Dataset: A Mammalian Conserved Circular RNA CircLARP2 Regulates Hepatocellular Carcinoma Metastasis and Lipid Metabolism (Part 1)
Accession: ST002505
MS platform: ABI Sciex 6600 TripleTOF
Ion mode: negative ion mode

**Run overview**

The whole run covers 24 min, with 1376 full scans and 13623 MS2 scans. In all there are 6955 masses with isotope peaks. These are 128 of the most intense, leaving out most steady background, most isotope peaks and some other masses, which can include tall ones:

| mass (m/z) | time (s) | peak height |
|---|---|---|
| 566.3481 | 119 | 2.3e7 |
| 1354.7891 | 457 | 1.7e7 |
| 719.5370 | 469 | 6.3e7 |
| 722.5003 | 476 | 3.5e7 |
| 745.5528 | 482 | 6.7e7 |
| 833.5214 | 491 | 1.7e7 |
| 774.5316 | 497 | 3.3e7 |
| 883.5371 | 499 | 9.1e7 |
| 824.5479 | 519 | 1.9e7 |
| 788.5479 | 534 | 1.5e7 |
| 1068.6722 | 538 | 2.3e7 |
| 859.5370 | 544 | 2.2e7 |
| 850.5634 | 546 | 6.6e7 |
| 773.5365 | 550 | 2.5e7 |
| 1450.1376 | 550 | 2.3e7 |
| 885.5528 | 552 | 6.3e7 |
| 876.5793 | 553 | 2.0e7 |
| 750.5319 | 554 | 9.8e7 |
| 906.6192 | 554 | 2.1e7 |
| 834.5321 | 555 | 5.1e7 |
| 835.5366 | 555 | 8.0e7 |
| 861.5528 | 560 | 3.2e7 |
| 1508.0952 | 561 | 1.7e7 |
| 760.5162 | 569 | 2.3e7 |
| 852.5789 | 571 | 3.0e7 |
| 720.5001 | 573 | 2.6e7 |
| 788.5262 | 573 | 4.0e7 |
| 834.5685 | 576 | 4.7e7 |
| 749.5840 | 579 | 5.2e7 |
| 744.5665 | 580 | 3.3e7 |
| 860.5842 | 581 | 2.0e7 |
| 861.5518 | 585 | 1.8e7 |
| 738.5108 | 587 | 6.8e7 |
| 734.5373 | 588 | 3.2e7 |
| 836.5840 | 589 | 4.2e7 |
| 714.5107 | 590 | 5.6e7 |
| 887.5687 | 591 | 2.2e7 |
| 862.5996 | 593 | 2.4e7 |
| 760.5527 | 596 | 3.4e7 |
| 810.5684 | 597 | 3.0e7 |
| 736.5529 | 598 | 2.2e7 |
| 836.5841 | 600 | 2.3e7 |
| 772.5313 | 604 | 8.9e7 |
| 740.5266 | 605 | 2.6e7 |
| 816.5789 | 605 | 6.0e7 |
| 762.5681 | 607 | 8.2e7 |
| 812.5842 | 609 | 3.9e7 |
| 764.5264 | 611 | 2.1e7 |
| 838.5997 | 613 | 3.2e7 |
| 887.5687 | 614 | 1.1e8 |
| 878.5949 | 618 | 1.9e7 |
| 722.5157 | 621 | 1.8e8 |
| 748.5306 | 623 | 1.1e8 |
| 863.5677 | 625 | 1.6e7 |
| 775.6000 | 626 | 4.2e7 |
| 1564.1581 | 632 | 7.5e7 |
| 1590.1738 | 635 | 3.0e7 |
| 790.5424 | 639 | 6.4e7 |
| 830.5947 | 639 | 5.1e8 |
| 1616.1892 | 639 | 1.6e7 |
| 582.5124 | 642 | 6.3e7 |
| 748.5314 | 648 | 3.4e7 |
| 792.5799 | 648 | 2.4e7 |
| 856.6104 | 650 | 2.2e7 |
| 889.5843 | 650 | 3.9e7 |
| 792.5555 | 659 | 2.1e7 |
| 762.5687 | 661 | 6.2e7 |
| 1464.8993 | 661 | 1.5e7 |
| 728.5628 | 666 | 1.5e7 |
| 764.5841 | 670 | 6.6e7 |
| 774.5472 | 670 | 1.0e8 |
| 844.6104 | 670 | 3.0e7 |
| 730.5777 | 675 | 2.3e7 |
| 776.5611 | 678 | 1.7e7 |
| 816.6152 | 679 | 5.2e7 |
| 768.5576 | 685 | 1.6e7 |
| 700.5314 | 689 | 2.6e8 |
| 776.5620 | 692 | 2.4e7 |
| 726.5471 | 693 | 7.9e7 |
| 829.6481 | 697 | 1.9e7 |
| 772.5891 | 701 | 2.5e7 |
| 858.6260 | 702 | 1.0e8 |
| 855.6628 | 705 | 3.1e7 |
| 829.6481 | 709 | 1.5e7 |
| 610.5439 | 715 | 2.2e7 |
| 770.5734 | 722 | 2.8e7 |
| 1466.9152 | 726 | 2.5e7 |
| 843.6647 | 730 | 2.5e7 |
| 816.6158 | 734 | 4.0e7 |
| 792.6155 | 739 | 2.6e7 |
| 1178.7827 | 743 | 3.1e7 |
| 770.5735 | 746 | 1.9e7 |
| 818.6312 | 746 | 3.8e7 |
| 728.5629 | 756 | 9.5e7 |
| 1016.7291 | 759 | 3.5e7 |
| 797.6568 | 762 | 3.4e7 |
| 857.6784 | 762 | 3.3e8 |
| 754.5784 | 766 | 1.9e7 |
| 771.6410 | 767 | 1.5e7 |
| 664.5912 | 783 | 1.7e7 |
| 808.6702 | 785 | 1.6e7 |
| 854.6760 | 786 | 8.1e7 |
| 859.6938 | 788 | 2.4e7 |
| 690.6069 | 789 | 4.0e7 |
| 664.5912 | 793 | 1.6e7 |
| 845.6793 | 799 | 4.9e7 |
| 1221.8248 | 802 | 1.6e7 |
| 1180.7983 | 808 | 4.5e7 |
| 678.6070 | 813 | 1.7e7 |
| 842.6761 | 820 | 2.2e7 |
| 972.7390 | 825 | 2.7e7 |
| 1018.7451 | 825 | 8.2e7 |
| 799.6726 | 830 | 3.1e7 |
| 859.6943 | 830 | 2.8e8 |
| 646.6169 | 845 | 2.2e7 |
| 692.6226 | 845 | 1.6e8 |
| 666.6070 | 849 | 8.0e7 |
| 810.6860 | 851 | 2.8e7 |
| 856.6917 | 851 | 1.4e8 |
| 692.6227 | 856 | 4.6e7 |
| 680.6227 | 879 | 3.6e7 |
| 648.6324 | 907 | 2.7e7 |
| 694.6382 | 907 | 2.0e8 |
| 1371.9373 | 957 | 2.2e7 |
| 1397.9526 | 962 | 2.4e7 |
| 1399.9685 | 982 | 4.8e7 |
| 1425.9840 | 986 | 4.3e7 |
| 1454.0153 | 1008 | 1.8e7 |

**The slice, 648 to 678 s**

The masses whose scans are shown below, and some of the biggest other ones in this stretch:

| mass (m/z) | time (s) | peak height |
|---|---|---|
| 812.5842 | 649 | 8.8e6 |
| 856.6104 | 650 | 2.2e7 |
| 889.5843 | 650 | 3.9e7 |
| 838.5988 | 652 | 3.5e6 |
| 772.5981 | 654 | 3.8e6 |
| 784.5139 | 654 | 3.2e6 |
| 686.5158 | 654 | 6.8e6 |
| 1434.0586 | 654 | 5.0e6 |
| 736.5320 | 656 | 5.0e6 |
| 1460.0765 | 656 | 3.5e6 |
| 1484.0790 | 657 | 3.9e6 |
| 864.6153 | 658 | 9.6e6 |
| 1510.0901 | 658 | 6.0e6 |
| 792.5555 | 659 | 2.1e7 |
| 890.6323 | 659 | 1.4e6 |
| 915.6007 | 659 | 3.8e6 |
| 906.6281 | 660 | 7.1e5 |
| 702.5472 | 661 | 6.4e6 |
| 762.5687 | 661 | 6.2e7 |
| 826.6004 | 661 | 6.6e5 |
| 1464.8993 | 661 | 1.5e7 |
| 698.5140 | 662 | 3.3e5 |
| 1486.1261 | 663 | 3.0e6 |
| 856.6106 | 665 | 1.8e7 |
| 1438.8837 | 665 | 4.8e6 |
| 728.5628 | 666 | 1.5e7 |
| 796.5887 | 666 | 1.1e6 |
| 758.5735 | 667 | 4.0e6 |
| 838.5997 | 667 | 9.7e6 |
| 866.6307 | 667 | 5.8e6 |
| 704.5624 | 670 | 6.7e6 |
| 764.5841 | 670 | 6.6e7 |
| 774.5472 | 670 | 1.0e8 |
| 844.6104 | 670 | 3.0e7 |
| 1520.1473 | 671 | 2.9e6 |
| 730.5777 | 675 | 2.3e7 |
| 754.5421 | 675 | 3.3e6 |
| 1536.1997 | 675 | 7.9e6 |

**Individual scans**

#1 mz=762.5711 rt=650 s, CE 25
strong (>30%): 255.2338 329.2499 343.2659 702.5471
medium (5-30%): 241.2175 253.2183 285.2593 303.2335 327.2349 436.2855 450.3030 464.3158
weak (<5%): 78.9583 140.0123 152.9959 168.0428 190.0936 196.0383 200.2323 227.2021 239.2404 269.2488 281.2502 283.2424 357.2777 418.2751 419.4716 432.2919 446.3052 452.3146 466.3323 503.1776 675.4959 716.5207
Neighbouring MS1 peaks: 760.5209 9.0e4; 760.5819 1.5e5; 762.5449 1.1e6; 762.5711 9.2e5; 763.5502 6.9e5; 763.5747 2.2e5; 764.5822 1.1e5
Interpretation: C41H81NO9P-; most likely C40H80NO7P as [M+HCOO]-. No structure assigned. A better scan would help confirm this. Estimated probability 0.80. The spectrum may be mixed.
Fragment ions: m/z 702.5471 C39H77NO7P- | m/z 464.3158 C23H47NO6P- | m/z 436.2855 C21H43NO6P- | m/z 343.2659 C23H35O2- | m/z 329.2499 C22H33O2- | m/z 327.2349 C22H31O2- | m/z 303.2335 C20H31O2- | m/z 285.2593 C21H33- | m/z 281.2502 C18H33O2- | m/z 255.2338 C16H31O2- | m/z 253.2183 C16H29O2- | m/z 241.2175 C15H29O2-

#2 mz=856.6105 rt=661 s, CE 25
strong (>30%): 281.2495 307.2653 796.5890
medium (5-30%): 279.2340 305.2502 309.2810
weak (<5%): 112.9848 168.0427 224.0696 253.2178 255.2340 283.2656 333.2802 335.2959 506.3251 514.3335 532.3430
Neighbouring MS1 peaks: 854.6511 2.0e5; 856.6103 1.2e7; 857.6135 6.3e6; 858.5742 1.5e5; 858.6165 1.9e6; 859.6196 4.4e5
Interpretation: Lipid: PC 18:1_20:2 (C46H86NO8P, [M+HCOO]-).
Fragment ions: m/z 796.5890 C45H83NO8P- | m/z 309.2810 C20H37O2- | m/z 307.2653 C20H35O2- | m/z 305.2502 C20H33O2- | m/z 281.2495 C18H33O2- | m/z 279.2340 C18H31O2-

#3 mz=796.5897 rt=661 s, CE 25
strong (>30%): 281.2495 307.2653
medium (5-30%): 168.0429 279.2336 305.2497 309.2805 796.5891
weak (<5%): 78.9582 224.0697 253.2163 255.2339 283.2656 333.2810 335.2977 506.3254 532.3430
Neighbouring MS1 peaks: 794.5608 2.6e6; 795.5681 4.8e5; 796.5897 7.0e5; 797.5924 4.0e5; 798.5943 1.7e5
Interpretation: Appears at about the same time as scan 2, whose fragments include this mass, so it may be a piece broken off in the ion source. Going by this scan only: C45H83NO8P-; most likely C45H84NO8P as [M-H]-. No structure assigned. Estimated probability 0.96.
Fragment ions: m/z 796.5891 precursor | m/z 309.2805 C20H37O2- | m/z 307.2653 C20H35O2- | m/z 305.2497 C20H33O2- | m/z 283.2656 C18H35O2- | m/z 281.2495 C18H33O2- | m/z 279.2336 C18H31O2- | m/z 168.0429 C4H11NO4P-

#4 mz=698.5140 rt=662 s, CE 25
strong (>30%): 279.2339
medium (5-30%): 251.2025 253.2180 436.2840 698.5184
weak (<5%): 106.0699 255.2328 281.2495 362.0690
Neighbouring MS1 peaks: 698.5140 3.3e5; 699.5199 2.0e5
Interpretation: C39H73NO7P-; most likely C39H74NO7P as [M-H]-. No structure assigned. Estimated probability 0.98.
Fragment ions: m/z 698.5184 precursor | m/z 436.2840 C21H43NO6P- | m/z 281.2495 C18H33O2- | m/z 279.2339 C18H31O2- | m/z 253.2180 C16H29O2- | m/z 251.2025 C16H27O2-

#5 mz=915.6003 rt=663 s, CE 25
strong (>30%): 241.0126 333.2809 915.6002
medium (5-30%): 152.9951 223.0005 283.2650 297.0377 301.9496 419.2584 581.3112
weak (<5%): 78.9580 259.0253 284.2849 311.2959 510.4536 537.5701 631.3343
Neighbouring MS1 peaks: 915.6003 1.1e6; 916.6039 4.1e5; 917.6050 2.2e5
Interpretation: PI 18:0_22:3, C49H89O13P, [M-H]-; phosphatidylinositol by its class-specific fragments. Double-bond positions are not determined.
Fragment ions: m/z 915.6002 precursor | m/z 581.3112 C27H50O11P- | m/z 419.2584 C21H40O6P- | m/z 333.2809 C22H37O2- | m/z 311.2959 C20H39O2- | m/z 283.2650 C18H35O2- | m/z 259.0253 C13H7O6- | m/z 241.0126 C6H10O8P-

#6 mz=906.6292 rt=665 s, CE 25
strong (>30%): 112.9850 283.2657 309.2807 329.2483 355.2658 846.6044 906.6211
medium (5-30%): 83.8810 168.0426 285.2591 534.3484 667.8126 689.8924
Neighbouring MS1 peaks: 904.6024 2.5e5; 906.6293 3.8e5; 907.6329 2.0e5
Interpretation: PC 42:6, C50H88NO8P, [M+HCOO]-; phosphatidylcholine by its class-specific fragments.
Fragment ions: m/z 906.6211 precursor | m/z 846.6044 C49H85NO8P- | m/z 534.3484 C31H51O5P-• | m/z 355.2658 C24H35O2- | m/z 309.2807 C20H37O2- | m/z 285.2591 C21H33- | m/z 283.2657 C18H35O2- | m/z 168.0426 C8H8O4-•

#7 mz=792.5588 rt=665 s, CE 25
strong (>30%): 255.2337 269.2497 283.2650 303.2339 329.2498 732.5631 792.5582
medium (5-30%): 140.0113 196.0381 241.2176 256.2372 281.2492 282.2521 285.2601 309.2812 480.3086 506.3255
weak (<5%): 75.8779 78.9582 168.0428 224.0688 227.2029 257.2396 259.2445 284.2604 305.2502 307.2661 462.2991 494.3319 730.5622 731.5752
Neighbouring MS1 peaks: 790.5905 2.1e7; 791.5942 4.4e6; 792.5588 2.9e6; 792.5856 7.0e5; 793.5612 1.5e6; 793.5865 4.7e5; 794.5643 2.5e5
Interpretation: phosphatidylethanolamine; PE 40:5; C45H80NO8P; [M-H]-.
Fragment ions: m/z 792.5582 precursor | m/z 506.3255 C25H49NO7P- | m/z 329.2498 C22H33O2- | m/z 309.2812 C20H37O2- | m/z 305.2502 C20H33O2- | m/z 303.2339 C20H31O2- | m/z 285.2601 C21H33- | m/z 283.2650 C18H35O2- | m/z 281.2492 C18H33O2- | m/z 269.2497 C17H33O2- | m/z 259.2445 C19H31- | m/z 255.2337 C16H31O2- | m/z 241.2176 C15H29O2- | m/z 196.0381 C5H11NO5P- | m/z 140.0113 C2H7NO4P-

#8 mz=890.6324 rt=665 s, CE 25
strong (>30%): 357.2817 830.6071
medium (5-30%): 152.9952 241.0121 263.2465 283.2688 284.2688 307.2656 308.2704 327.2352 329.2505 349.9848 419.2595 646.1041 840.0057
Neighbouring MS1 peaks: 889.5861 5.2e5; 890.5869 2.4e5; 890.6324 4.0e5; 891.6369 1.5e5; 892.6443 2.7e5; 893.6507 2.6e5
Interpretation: Lipid PC O-42:7 (C50H88NO7P, [M+HCOO]-); chains and positions are not fixed. Estimated probability 0.94.
Fragment ions: m/z 830.6071 C49H85NO7P- | m/z 419.2595 C28H35O3- | m/z 357.2817 C24H37O2- | m/z 329.2505 C22H33O2- | m/z 307.2656 C20H35O2- | m/z 241.0121 C6H10O8P-

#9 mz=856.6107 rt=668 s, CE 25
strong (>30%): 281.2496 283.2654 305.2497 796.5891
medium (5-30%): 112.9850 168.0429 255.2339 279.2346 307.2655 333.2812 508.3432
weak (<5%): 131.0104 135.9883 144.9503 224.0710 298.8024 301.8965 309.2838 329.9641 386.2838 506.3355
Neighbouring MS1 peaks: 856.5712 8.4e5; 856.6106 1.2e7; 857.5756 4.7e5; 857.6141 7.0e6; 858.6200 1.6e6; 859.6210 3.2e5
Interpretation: phosphatidylcholine; PC 38:3; C46H86NO8P; [M+HCOO]-. Sum composition; the individual chains are not resolved.
Fragment ions: m/z 796.5891 C45H83NO8P- | m/z 508.3432 C25H51NO7P- | m/z 333.2812 C22H37O2- | m/z 307.2655 C20H35O2- | m/z 305.2497 C20H33O2- | m/z 283.2654 C18H35O2- | m/z 281.2496 C18H33O2- | m/z 279.2346 C18H31O2- | m/z 255.2339 C16H31O2- | m/z 168.0429 C4H11NO4P-

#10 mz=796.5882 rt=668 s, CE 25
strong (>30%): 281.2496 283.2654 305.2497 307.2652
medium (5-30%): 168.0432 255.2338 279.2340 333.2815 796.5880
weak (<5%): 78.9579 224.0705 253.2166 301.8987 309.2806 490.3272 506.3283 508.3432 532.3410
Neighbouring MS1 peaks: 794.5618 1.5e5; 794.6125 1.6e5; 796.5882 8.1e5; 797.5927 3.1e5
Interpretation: Appears at about the same time as scan 2, which has this ion among its fragments, so it may be a piece formed before the scan. Without that clue: Ion formula C45H83NO8P-; adduct and structure open. Estimated probability 1.00.
Fragment ions: m/z 796.5880 precursor | m/z 508.3432 C25H51NO7P- | m/z 333.2815 C22H37O2- | m/z 307.2652 C20H35O2- | m/z 305.2497 C20H33O2- | m/z 283.2654 C18H35O2- | m/z 281.2496 C18H33O2- | m/z 279.2340 C18H31O2- | m/z 255.2338 C16H31O2- | m/z 168.0432 C4H11NO4P-

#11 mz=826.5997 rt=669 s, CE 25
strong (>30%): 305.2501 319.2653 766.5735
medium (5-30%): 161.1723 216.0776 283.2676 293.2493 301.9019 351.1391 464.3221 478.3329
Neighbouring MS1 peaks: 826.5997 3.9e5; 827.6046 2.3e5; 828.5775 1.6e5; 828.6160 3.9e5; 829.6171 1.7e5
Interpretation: C46H85NO9P-; most likely C45H84NO7P as [M+HCOO]-. No structure assigned. Estimated probability 0.92. Class: Glycerophospholipids.
Fragment ions: m/z 478.3329 C24H49NO6P- | m/z 319.2653 C21H35O2- | m/z 305.2501 C20H33O2- | m/z 293.2493 C19H33O2-

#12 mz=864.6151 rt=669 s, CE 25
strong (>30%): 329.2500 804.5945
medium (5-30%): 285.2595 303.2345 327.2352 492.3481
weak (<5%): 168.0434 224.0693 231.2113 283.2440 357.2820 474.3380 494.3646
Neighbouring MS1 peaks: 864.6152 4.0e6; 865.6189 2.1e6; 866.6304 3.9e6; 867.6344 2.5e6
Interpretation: C49H87NO9P-; most likely C48H86NO7P as [M+HCOO]-. No structure assigned. Estimated probability 0.97. Class: Glycerophospholipids.
Fragment ions: m/z 804.5945 C47H83NO7P- | m/z 492.3481 C25H51NO6P- | m/z 329.2500 C22H33O2- | m/z 303.2345 C20H31O2- | m/z 285.2595 C21H33-

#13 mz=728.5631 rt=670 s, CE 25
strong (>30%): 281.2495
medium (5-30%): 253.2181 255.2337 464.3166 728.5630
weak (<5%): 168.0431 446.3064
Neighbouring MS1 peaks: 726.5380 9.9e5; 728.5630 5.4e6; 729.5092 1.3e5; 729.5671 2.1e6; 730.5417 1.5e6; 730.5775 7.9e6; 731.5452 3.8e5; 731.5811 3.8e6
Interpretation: Ion formula C41H79NO7P-; adduct and structure open. Estimated probability 1.00. Class: Glycerophospholipids.
Fragment ions: m/z 728.5630 precursor | m/z 464.3166 C23H47NO6P- | m/z 281.2495 C18H33O2- | m/z 255.2337 C16H31O2- | m/z 253.2181 C16H29O2-

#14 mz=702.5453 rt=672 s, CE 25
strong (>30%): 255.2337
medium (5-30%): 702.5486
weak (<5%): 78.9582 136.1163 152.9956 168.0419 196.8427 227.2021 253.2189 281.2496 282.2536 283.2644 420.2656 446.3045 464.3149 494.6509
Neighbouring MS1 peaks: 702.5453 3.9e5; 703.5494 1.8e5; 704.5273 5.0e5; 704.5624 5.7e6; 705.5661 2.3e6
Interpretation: C39H77NO7P-; most likely C39H78NO7P as [M-H]-. No structure assigned. Estimated probability 0.98.
Fragment ions: m/z 702.5486 precursor | m/z 464.3149 C23H47NO6P- | m/z 255.2337 C16H31O2- | m/z 253.2189 C16H29O2-

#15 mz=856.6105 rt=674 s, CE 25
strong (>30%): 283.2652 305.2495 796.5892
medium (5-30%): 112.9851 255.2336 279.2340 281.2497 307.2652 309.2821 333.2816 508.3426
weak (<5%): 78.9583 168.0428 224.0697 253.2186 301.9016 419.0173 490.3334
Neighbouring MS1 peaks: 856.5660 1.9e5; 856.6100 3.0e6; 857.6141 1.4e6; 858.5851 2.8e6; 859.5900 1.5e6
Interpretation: Lipid: PC 38:3 (C46H86NO8P, [M+HCOO]-).
Fragment ions: m/z 796.5892 C45H83NO8P- | m/z 508.3426 C25H51NO7P- | m/z 333.2816 C22H37O2- | m/z 307.2652 C20H35O2- | m/z 305.2495 C20H33O2- | m/z 283.2652 C18H35O2- | m/z 281.2497 C18H33O2- | m/z 279.2340 C18H31O2- | m/z 255.2336 C16H31O2- | m/z 168.0428 C4H11NO4P-

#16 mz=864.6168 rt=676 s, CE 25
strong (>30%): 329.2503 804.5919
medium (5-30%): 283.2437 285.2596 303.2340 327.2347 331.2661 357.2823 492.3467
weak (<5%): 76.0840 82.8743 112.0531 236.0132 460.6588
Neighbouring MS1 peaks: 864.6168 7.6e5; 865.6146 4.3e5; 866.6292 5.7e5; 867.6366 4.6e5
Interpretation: C49H87NO9P-; most likely C48H86NO7P as [M+HCOO]-. No structure assigned. Estimated probability 0.95.
Fragment ions: m/z 804.5919 C47H83NO7P- | m/z 492.3467 C25H51NO6P- | m/z 331.2661 C22H35O2- | m/z 329.2503 C22H33O2- | m/z 327.2347 C22H31O2- | m/z 303.2340 C20H31O2- | m/z 285.2596 C21H33- | m/z 283.2437 C21H31- | m/z 236.0132 C10H7NO4P-

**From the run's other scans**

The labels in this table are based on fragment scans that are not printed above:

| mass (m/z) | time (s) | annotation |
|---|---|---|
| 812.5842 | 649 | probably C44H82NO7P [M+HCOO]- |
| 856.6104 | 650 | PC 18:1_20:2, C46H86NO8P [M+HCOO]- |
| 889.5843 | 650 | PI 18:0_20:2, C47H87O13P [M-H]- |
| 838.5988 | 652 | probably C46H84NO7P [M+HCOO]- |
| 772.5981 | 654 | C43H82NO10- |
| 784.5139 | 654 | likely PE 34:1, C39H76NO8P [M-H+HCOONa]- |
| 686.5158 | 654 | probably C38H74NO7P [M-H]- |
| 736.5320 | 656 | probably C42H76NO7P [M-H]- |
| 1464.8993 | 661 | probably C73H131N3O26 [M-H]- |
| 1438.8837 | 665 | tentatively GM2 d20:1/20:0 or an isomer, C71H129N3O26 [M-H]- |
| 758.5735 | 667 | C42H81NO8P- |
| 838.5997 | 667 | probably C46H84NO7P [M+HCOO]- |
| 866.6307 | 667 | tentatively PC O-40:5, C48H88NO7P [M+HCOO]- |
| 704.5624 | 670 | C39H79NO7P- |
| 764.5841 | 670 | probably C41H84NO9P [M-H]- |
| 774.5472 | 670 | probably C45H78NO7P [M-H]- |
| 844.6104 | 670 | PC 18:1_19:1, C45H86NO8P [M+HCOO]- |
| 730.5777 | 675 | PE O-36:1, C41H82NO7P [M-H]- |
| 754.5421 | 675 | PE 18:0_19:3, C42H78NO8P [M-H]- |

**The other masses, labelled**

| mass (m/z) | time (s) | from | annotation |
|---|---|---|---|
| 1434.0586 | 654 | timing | probably [2M-H]- of the molecule that gives 784.5139 (likely PE 34:1) |
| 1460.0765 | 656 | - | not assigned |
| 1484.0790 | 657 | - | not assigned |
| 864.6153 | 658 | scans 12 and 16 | probably C48H86NO7P [M+HCOO]- |
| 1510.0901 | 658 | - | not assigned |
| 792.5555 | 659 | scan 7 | PE 40:5, C45H80NO8P [M-H]- |
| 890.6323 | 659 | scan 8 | PC O-42:7, C50H88NO7P [M+HCOO]- |
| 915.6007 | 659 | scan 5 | PI 18:0_22:3, C49H89O13P [M-H]- |
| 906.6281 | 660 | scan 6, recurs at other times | PC 42:6, C50H88NO8P [M+HCOO]- (perhaps background, or a peak's tail) |
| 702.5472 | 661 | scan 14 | probably C39H78NO7P [M-H]- |
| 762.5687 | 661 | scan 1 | probably C40H80NO7P [M+HCOO]- (the spectrum may be mixed) |
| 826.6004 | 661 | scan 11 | probably C45H84NO7P [M+HCOO]- |
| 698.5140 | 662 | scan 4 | probably C39H74NO7P [M-H]- |
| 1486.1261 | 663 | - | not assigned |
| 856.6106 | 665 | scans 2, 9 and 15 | PC 18:1_20:2, C46H86NO8P [M+HCOO]- |
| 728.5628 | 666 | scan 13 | C41H79NO7P- |
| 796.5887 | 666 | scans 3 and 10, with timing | C45H83NO8P-, probably an in-source fragment of the molecule that gives 856.6106 (PC 18:1_20:2) |
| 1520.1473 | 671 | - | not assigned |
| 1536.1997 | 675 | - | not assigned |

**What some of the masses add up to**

- At 654 s, 2 masses probably come from one molecule, likely PE 34:1 (C39H76NO8P): 784.5139 [M-H+HCOONa]- and 1434.0586 [2M-H]-.
- At 665 s, 2 masses probably come from one molecule, PC 18:1_20:2 (C46H86NO8P): 856.6106 [M+HCOO]- and 796.5887 fragment.